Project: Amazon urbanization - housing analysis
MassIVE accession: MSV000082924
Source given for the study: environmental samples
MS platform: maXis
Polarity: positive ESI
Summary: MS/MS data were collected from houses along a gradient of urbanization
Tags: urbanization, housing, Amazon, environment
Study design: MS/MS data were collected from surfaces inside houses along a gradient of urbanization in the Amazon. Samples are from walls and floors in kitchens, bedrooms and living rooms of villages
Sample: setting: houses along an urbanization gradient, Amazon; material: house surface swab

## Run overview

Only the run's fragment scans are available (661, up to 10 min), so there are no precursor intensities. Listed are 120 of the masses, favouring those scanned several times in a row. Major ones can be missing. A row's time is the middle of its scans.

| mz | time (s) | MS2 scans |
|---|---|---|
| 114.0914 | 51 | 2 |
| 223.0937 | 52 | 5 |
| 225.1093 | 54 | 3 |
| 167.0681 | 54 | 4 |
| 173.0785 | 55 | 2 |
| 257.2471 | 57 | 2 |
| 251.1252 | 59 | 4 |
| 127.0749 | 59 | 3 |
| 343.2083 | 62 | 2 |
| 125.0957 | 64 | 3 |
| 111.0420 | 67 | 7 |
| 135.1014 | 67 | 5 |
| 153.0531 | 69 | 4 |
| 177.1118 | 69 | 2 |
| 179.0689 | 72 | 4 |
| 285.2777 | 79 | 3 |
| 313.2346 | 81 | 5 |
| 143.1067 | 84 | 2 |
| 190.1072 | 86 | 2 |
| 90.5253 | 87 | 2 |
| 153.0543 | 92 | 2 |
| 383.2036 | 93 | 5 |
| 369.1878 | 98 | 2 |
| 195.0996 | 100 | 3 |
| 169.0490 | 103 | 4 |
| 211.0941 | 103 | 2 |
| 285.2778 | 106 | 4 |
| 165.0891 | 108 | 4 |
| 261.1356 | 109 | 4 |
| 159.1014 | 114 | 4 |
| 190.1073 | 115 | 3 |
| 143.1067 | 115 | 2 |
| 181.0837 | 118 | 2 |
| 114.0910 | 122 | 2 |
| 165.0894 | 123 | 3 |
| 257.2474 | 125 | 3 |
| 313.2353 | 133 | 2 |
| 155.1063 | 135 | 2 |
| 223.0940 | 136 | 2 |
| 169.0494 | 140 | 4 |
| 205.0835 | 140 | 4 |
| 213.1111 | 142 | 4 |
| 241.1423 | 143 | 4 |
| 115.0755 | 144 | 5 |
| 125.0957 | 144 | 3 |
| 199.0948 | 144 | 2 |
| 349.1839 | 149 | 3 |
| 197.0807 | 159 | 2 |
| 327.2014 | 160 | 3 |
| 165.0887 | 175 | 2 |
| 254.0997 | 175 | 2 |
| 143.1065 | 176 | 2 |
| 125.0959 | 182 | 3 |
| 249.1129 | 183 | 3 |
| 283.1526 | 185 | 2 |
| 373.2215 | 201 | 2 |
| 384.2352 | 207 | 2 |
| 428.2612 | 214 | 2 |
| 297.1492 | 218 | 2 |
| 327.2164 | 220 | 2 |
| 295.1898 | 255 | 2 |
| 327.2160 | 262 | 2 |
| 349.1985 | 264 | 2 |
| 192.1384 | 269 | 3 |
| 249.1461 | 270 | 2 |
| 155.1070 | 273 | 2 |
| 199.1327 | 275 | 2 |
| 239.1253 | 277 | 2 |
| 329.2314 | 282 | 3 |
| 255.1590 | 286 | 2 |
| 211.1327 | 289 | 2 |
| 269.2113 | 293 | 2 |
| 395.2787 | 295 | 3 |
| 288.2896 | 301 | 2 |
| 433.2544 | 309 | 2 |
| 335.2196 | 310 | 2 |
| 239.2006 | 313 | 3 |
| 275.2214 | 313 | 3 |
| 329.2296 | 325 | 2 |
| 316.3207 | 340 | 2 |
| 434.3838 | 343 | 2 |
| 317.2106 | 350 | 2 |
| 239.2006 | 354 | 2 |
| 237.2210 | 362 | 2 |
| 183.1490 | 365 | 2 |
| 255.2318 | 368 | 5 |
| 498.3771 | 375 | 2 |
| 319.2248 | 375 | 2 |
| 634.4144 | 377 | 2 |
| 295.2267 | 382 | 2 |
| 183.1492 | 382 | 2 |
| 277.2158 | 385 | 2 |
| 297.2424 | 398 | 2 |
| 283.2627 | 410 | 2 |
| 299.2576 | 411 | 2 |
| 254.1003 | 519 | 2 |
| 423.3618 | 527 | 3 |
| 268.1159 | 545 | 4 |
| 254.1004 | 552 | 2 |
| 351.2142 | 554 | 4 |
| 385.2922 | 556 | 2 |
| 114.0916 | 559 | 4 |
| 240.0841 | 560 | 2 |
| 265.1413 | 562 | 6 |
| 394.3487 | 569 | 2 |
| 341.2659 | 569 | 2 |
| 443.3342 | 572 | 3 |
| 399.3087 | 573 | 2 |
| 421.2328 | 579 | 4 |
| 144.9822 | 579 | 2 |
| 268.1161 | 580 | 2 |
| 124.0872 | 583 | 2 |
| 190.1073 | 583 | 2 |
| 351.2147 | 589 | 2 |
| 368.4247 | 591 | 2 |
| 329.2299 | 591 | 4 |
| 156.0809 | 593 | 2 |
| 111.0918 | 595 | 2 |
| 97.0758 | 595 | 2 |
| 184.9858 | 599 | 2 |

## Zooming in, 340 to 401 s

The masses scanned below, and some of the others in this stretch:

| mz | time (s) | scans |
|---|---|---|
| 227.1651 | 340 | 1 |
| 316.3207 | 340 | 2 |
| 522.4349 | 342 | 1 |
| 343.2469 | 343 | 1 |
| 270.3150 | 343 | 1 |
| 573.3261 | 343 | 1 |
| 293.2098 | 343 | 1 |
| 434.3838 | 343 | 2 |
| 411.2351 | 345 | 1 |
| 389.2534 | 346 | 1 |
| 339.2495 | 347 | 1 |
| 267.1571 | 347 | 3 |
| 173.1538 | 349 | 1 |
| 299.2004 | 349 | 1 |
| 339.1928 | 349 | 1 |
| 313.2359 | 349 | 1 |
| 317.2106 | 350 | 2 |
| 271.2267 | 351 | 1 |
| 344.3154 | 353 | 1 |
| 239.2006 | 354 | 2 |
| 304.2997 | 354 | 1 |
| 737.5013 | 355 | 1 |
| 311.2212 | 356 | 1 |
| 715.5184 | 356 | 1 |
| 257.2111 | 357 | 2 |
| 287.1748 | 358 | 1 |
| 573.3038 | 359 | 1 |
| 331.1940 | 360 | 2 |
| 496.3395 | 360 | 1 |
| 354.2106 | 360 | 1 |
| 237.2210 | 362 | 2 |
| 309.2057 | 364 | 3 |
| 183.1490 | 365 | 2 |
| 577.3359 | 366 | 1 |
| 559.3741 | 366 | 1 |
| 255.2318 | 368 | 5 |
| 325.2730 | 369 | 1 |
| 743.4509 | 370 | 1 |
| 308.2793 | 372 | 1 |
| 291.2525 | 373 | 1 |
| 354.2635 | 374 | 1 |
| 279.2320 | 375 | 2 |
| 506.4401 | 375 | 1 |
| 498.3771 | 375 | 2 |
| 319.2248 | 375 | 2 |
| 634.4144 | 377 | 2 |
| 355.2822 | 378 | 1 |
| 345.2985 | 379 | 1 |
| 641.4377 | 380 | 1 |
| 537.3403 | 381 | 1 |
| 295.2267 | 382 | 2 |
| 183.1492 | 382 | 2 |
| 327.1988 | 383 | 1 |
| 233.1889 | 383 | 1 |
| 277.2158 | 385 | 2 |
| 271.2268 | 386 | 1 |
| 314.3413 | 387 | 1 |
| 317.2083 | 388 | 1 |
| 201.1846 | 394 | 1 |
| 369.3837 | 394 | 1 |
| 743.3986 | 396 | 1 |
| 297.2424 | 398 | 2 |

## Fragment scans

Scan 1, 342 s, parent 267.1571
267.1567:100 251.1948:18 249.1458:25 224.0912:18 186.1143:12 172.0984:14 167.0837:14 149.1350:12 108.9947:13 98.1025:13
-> Best ion formula, uncertain: C15H23O4+. This scan alone may not settle the call. Some main peaks are unassigned, so the spectrum may be mixed.

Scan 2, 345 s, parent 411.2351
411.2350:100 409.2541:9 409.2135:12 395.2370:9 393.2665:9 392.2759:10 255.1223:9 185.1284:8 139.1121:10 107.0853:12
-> Best ion formula, uncertain: C20H36NaO7+. Another ion of the same compound would help confirm this.

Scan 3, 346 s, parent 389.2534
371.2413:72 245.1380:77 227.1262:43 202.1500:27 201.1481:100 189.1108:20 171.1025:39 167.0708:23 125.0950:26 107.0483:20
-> Best ion formula, uncertain: C20H37O7+.
Annotated peaks: 371.2413 = C20H35O6+ (H2O lost) | 245.1380 = C12H21O5+ (C8H16O2 lost) | 227.1262 = C12H19O4+ (C8H18O3 lost) | 201.1481 = C11H21O3+ (C9H16O4 lost) | 189.1108 = C9H17O4+ | 171.1025 = C9H15O3+ | 167.0708 = C9H11O3+ | 125.0950 = C8H13O+ | 107.0483 = C7H7O+

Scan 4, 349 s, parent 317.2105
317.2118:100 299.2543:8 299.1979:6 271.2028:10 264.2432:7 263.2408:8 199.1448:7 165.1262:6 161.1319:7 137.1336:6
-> C20H29O3+; most likely C20H28O3 as [M+H]+. No structure assigned.

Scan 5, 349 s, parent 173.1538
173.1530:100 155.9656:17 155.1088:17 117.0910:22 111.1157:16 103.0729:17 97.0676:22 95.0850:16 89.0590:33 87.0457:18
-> C10H21O2+; most likely C10H20O2 as [M+H]+. No structure assigned.

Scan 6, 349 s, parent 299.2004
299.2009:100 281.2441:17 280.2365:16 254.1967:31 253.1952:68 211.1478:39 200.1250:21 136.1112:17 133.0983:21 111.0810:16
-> Best ion formula, uncertain: C20H27O2+.

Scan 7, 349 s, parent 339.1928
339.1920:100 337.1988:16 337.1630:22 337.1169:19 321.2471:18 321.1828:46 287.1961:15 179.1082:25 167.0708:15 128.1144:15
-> Elutes with scan 4, and together they fit one molecule, C20H28O3, as [M+H]+ there and [M+Na]+ here. So this ion is probably C20H28NaO3+.

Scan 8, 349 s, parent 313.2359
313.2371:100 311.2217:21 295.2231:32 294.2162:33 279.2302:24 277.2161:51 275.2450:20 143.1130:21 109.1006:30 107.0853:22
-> Best ion formula, uncertain: C18H33O4+. Some main peaks are unassigned, so the spectrum may be mixed.

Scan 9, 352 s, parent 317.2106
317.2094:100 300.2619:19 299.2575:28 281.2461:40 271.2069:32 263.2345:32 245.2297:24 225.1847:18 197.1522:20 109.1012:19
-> Best ion formula, uncertain: C20H29O3+.

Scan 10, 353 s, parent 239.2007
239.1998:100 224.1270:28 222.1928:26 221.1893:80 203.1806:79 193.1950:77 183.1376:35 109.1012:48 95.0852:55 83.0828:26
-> Ion formula C15H27O2+; adduct and structure open.
Annotated peaks: 239.1998 = C15H27O2+ precursor | 221.1893 = C15H25O+ (H2O lost) | 203.1806 = C15H23+ (2 H2O lost) | 193.1950 = C14H25+ (CH2O2 lost) | 183.1376 = C11H19O2+ (C4H8 lost) | 109.1012 = C8H13+ (C7H14O2 lost) | 95.0852 = C7H11+ (C8H16O2 lost)

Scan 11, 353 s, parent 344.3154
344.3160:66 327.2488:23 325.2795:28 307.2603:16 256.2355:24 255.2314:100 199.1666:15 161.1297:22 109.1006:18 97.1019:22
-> Best ion formula, uncertain: C20H42NO3+. Some main peaks are unassigned, so the spectrum may be mixed.

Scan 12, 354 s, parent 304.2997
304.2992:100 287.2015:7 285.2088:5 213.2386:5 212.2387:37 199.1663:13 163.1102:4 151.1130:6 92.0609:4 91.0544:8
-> [M]+ of C21H38N; a weak lead is Benzododecinium, CCCCCCCCCCCC[N+](C)(C)Cc1ccccc1 or something close to it.

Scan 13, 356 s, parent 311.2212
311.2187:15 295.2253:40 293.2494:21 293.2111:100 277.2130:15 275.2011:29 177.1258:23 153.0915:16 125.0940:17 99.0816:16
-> Best ion formula, uncertain: C18H31O4+.

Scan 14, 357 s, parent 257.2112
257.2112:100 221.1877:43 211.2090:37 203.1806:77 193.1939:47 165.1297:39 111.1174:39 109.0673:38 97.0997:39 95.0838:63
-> Best ion formula, uncertain: C15H29O3+.

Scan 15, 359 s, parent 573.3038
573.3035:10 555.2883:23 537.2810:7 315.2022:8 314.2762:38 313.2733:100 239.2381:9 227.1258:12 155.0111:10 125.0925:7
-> Tentatively the lipid LPI 16:0 (C25H49O12P, [M+H]+).
Annotated peaks: 573.3035 = C25H50O12P+ precursor | 555.2883 = C25H48O11P+ (H2O lost) | 537.2810 = C25H46O10P+ (2 H2O lost) | 313.2733 = C19H37O3+ | 239.2381 = C16H31O+ | 227.1258 = C12H19O4+ | 155.0111 = C3H8O5P+

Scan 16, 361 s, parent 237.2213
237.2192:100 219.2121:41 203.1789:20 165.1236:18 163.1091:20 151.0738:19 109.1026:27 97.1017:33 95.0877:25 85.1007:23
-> Ion formula C16H29O+; adduct and structure open.

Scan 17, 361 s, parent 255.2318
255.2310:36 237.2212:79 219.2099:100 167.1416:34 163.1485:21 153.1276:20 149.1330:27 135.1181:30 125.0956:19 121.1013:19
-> Ion formula C16H31O2+; adduct and structure open.
Annotated peaks: 255.2310 = C16H31O2+ precursor | 237.2212 = C16H29O+ (H2O lost) | 219.2099 = C16H27+ (2 H2O lost) | 153.1276 = C10H17O+ (C6H14O lost) | 125.0956 = C8H13O+ (C8H18O lost) | 121.1013 = C9H13+

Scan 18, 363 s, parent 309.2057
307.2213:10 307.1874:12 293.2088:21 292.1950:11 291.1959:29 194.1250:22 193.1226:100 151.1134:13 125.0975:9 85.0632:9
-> Tentatively the lipid FA 18:4;O2 (C18H28O4, [M+H]+).
Annotated peaks: 291.1959 = C18H27O3+ (H2O lost) | 193.1226 = C12H17O2+ (C6H12O2 lost)

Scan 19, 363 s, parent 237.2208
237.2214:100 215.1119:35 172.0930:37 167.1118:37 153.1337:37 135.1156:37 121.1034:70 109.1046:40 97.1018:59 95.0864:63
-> Ion formula C16H29O+; adduct and structure open. Some main peaks are unassigned, so the spectrum may be mixed.

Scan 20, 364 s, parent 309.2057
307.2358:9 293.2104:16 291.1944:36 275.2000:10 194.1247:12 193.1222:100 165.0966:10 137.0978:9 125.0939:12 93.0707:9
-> Best ion formula, uncertain: C18H29O4+.
Annotated peaks: 291.1944 = C18H27O3+ (H2O lost) | 193.1222 = C12H17O2+ (C6H12O2 lost) | 93.0707 = C7H9+

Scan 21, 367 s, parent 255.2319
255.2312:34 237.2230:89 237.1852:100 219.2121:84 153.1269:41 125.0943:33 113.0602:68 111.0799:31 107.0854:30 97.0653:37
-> Ion formula C16H31O2+; adduct and structure open.

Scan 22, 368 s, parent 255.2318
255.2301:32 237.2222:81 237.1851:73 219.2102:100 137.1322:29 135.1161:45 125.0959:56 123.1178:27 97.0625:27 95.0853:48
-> Ion formula C16H31O2+; adduct and structure open.
Annotated peaks: 255.2301 = C16H31O2+ precursor | 237.2222 = C16H29O+ (H2O lost) | 219.2102 = C16H27+ (2 H2O lost) | 137.1322 = C10H17+ (C6H14O2 lost) | 135.1161 = C10H15+ | 125.0959 = C8H13O+ (C8H18O lost) | 123.1178 = C9H15+ (C7H16O2 lost) | 95.0853 = C7H11+ (C9H20O2 lost)

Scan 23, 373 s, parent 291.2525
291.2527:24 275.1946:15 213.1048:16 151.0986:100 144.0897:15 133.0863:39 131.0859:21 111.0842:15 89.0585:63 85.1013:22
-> C16H35O4+; most likely C16H34O4 as [M+H]+. No structure assigned. Some main peaks are unassigned, so the spectrum may be mixed.

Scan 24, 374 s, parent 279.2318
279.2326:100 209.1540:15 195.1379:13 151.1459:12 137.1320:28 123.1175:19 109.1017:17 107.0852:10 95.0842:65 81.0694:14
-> Ion formula C18H31O2+; adduct and structure open. Likely class: Fatty Acyls.
Annotated peaks: 279.2326 = C18H31O2+ precursor | 209.1540 = C13H21O2+ (C5H10 lost) | 195.1379 = C12H19O2+ (C6H12 lost) | 137.1320 = C10H17+ (C8H14O2 lost) | 123.1175 = C9H15+ (C9H16O2 lost) | 109.1017 = C8H13+ (C10H18O2 lost) | 107.0852 = C8H11+ (C10H20O2 lost) | 81.0694 = C6H9+ (C12H22O2 lost)

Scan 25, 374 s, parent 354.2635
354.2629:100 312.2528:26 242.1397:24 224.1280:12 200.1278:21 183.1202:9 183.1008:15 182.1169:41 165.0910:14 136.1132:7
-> Best ion formula, uncertain: C20H36NO4+.
Annotated peaks: 354.2629 = C20H36NO4+ precursor | 312.2528 = C18H34NO3+ (C2H2O lost) | 242.1397 = C12H20NO4+ (C8H16 lost) | 224.1280 = C12H18NO3+ (C8H18O lost) | 200.1278 = C10H18NO3+ (C10H18O lost) | 183.1008 = C10H15O3+ (C10H21NO lost) | 182.1169 = C10H16NO2+ (C10H20O2 lost) | 165.0910 = C10H13O2+ (C10H23NO2 lost) | 136.1132 = C9H14N+

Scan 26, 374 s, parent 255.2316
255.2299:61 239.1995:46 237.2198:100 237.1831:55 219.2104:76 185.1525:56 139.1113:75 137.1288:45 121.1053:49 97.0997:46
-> Ion formula C16H31O2+; adduct and structure open. Some main peaks are unassigned, so the spectrum may be mixed.

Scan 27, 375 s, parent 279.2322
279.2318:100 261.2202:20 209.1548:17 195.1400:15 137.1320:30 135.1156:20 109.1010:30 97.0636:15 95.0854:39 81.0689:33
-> Ion formula C18H31O2+; adduct and structure open.
Annotated peaks: 279.2318 = C18H31O2+ precursor | 261.2202 = C18H29O+ (H2O lost) | 209.1548 = C13H21O2+ (C5H10 lost) | 137.1320 = C10H17+ (C8H14O2 lost) | 135.1156 = C10H15+ (C8H16O2 lost) | 109.1010 = C8H13+ (C10H18O2 lost) | 97.0636 = C6H9O+ (C12H22O lost) | 95.0854 = C7H11+ (C11H20O2 lost) | 81.0689 = C6H9+ (C12H22O2 lost)

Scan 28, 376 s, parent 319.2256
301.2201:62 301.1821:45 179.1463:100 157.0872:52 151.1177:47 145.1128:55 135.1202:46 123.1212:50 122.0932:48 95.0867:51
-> Best ion formula, uncertain: C20H31O3+. Some main peaks are unassigned, so the spectrum may be mixed.

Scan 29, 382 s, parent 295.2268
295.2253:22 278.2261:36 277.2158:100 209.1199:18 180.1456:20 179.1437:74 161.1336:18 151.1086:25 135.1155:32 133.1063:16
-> C18H31O3+; most likely C18H30O3 as [M+H]+. No structure assigned.
Annotated peaks: 295.2253 = C18H31O3+ precursor | 277.2158 = C18H29O2+ (H2O lost) | 179.1437 = C12H19O+ (C6H12O2 lost) | 161.1336 = C12H17+ (C6H14O3 lost) | 135.1155 = C10H15+ (C8H16O3 lost)

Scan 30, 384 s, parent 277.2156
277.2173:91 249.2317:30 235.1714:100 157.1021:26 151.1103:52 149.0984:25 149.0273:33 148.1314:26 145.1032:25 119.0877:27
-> Best ion formula, uncertain: C18H29O2+.

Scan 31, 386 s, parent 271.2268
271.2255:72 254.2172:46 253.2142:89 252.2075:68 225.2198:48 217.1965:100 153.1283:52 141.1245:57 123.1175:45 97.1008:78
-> Best ion formula, uncertain: C16H31O3+. Some main peaks are unassigned, so the spectrum may be mixed.

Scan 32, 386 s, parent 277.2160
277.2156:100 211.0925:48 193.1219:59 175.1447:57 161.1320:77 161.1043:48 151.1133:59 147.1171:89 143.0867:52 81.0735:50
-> Best ion formula, uncertain: C18H29O2+. Some main peaks are unassigned, so the spectrum may be mixed.

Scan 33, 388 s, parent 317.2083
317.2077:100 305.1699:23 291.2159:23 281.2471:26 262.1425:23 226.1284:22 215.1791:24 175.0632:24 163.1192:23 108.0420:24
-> Best ion formula, uncertain: C18H30NaO3+. Another ion of the same compound would help confirm this.

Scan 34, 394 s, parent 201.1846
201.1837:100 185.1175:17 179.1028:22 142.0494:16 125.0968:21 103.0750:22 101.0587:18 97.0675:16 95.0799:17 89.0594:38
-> Best ion formula, uncertain: C12H25O2+. Some main peaks are unassigned, so the spectrum may be mixed.

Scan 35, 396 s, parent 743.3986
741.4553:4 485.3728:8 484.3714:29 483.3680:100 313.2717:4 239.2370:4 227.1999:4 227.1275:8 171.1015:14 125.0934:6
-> Tentatively the lipid PI 25:1;O2 (C34H63O15P, [M+H]+).
Annotated peaks: 483.3680 = C28H51O6+ | 313.2717 = C19H37O3+ | 227.1275 = C12H19O4+ | 171.1015 = C9H15O3+

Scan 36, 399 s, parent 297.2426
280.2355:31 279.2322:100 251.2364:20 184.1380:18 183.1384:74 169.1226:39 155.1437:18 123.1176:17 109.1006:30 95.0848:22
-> Ion formula C18H33O3+; adduct and structure open.
Annotated peaks: 279.2322 = C18H31O2+ (H2O lost) | 251.2364 = C17H31O+ (CH2O2 lost) | 183.1384 = C11H19O2+ (C7H14O lost) | 169.1226 = C10H17O2+ (C8H16O lost) | 155.1437 = C10H19O+ (C8H14O2 lost) | 123.1176 = C9H15+ (C9H18O3 lost) | 109.1006 = C8H13+ (C10H20O3 lost) | 95.0848 = C7H11+

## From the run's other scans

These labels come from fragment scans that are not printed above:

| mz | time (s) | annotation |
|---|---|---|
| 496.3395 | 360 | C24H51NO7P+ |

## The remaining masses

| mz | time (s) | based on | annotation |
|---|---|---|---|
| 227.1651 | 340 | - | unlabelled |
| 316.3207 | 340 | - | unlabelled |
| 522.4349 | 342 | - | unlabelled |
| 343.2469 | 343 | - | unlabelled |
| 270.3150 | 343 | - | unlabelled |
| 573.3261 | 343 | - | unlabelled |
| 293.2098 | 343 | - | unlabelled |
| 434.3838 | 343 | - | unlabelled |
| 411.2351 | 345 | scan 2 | tentatively C20H36NaO7+ |
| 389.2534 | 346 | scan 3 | tentatively C20H37O7+ |
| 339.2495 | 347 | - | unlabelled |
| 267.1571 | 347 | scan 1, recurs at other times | tentatively C15H23O4+ (the spectrum may be mixed) (perhaps background, or a peak's tail) |
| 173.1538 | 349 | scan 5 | probably C10H20O2 [M+H]+ |
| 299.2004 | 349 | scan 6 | tentatively C20H27O2+ |
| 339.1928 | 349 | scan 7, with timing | probably [M+Na]+ of the molecule that gives 317.2106 (C20H28O3) |
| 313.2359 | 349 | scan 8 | tentatively C18H33O4+ (the spectrum may be mixed) |
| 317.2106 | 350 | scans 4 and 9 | probably C20H28O3 [M+H]+ |
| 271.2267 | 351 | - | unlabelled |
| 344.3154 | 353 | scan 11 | tentatively C20H42NO3+ (the spectrum may be mixed) |
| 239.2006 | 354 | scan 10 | C15H27O2+ |
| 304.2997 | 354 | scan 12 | tentatively Benzododecinium or an isomer, C21H38N [M]+, usually a lab contaminant |
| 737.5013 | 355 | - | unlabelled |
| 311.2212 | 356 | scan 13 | tentatively C18H31O4+ |
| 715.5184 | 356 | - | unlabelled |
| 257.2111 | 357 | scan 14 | tentatively C15H29O3+ |
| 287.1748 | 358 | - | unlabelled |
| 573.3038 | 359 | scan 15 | tentatively LPI 16:0, C25H49O12P [M+H]+ |
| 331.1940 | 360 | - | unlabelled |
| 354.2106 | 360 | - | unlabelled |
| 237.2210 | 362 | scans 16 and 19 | probably C16H29O+ |
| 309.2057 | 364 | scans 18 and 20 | tentatively FA 18:4;O2, C18H28O4 [M+H]+ |
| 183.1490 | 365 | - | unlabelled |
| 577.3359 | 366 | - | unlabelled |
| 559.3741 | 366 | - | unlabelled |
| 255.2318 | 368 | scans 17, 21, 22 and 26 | C16H31O2+ |
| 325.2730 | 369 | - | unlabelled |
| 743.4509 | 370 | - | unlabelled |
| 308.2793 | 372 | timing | probably [M+NH4]+ of the molecule that gives 291.2525 (C16H34O4) |
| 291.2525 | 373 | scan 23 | probably C16H34O4 [M+H]+ (the spectrum may be mixed) |
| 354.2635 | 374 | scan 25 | tentatively C20H36NO4+ |
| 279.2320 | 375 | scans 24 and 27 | C18H31O2+ |
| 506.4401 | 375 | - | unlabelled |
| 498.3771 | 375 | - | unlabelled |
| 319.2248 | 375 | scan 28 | tentatively C20H31O3+ (the spectrum may be mixed) |
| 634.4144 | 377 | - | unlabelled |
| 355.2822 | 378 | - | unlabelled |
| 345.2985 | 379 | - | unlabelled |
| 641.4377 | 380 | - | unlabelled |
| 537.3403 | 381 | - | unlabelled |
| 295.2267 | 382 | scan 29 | probably C18H30O3 [M+H]+ |
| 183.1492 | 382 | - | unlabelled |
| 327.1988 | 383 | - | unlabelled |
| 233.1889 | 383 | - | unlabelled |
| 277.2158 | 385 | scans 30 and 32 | tentatively C18H29O2+ |
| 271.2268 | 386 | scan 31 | tentatively C16H31O3+ (the spectrum may be mixed) |
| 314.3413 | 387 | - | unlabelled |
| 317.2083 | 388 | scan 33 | tentatively C18H30NaO3+ |
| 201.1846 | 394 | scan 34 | tentatively C12H25O2+ (the spectrum may be mixed) |
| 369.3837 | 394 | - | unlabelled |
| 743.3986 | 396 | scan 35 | tentatively PI 25:1;O2, C34H63O15P [M+H]+ |
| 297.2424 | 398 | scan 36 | C18H33O3+ |

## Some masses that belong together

- At 350 s, 2 masses probably come from one molecule, C20H28O3: 317.2106 [M+H]+ and 339.1928 [M+Na]+.
- At 373 s, 2 masses probably come from one molecule, C16H34O4: 291.2525 [M+H]+ and 308.2793 [M+NH4]+.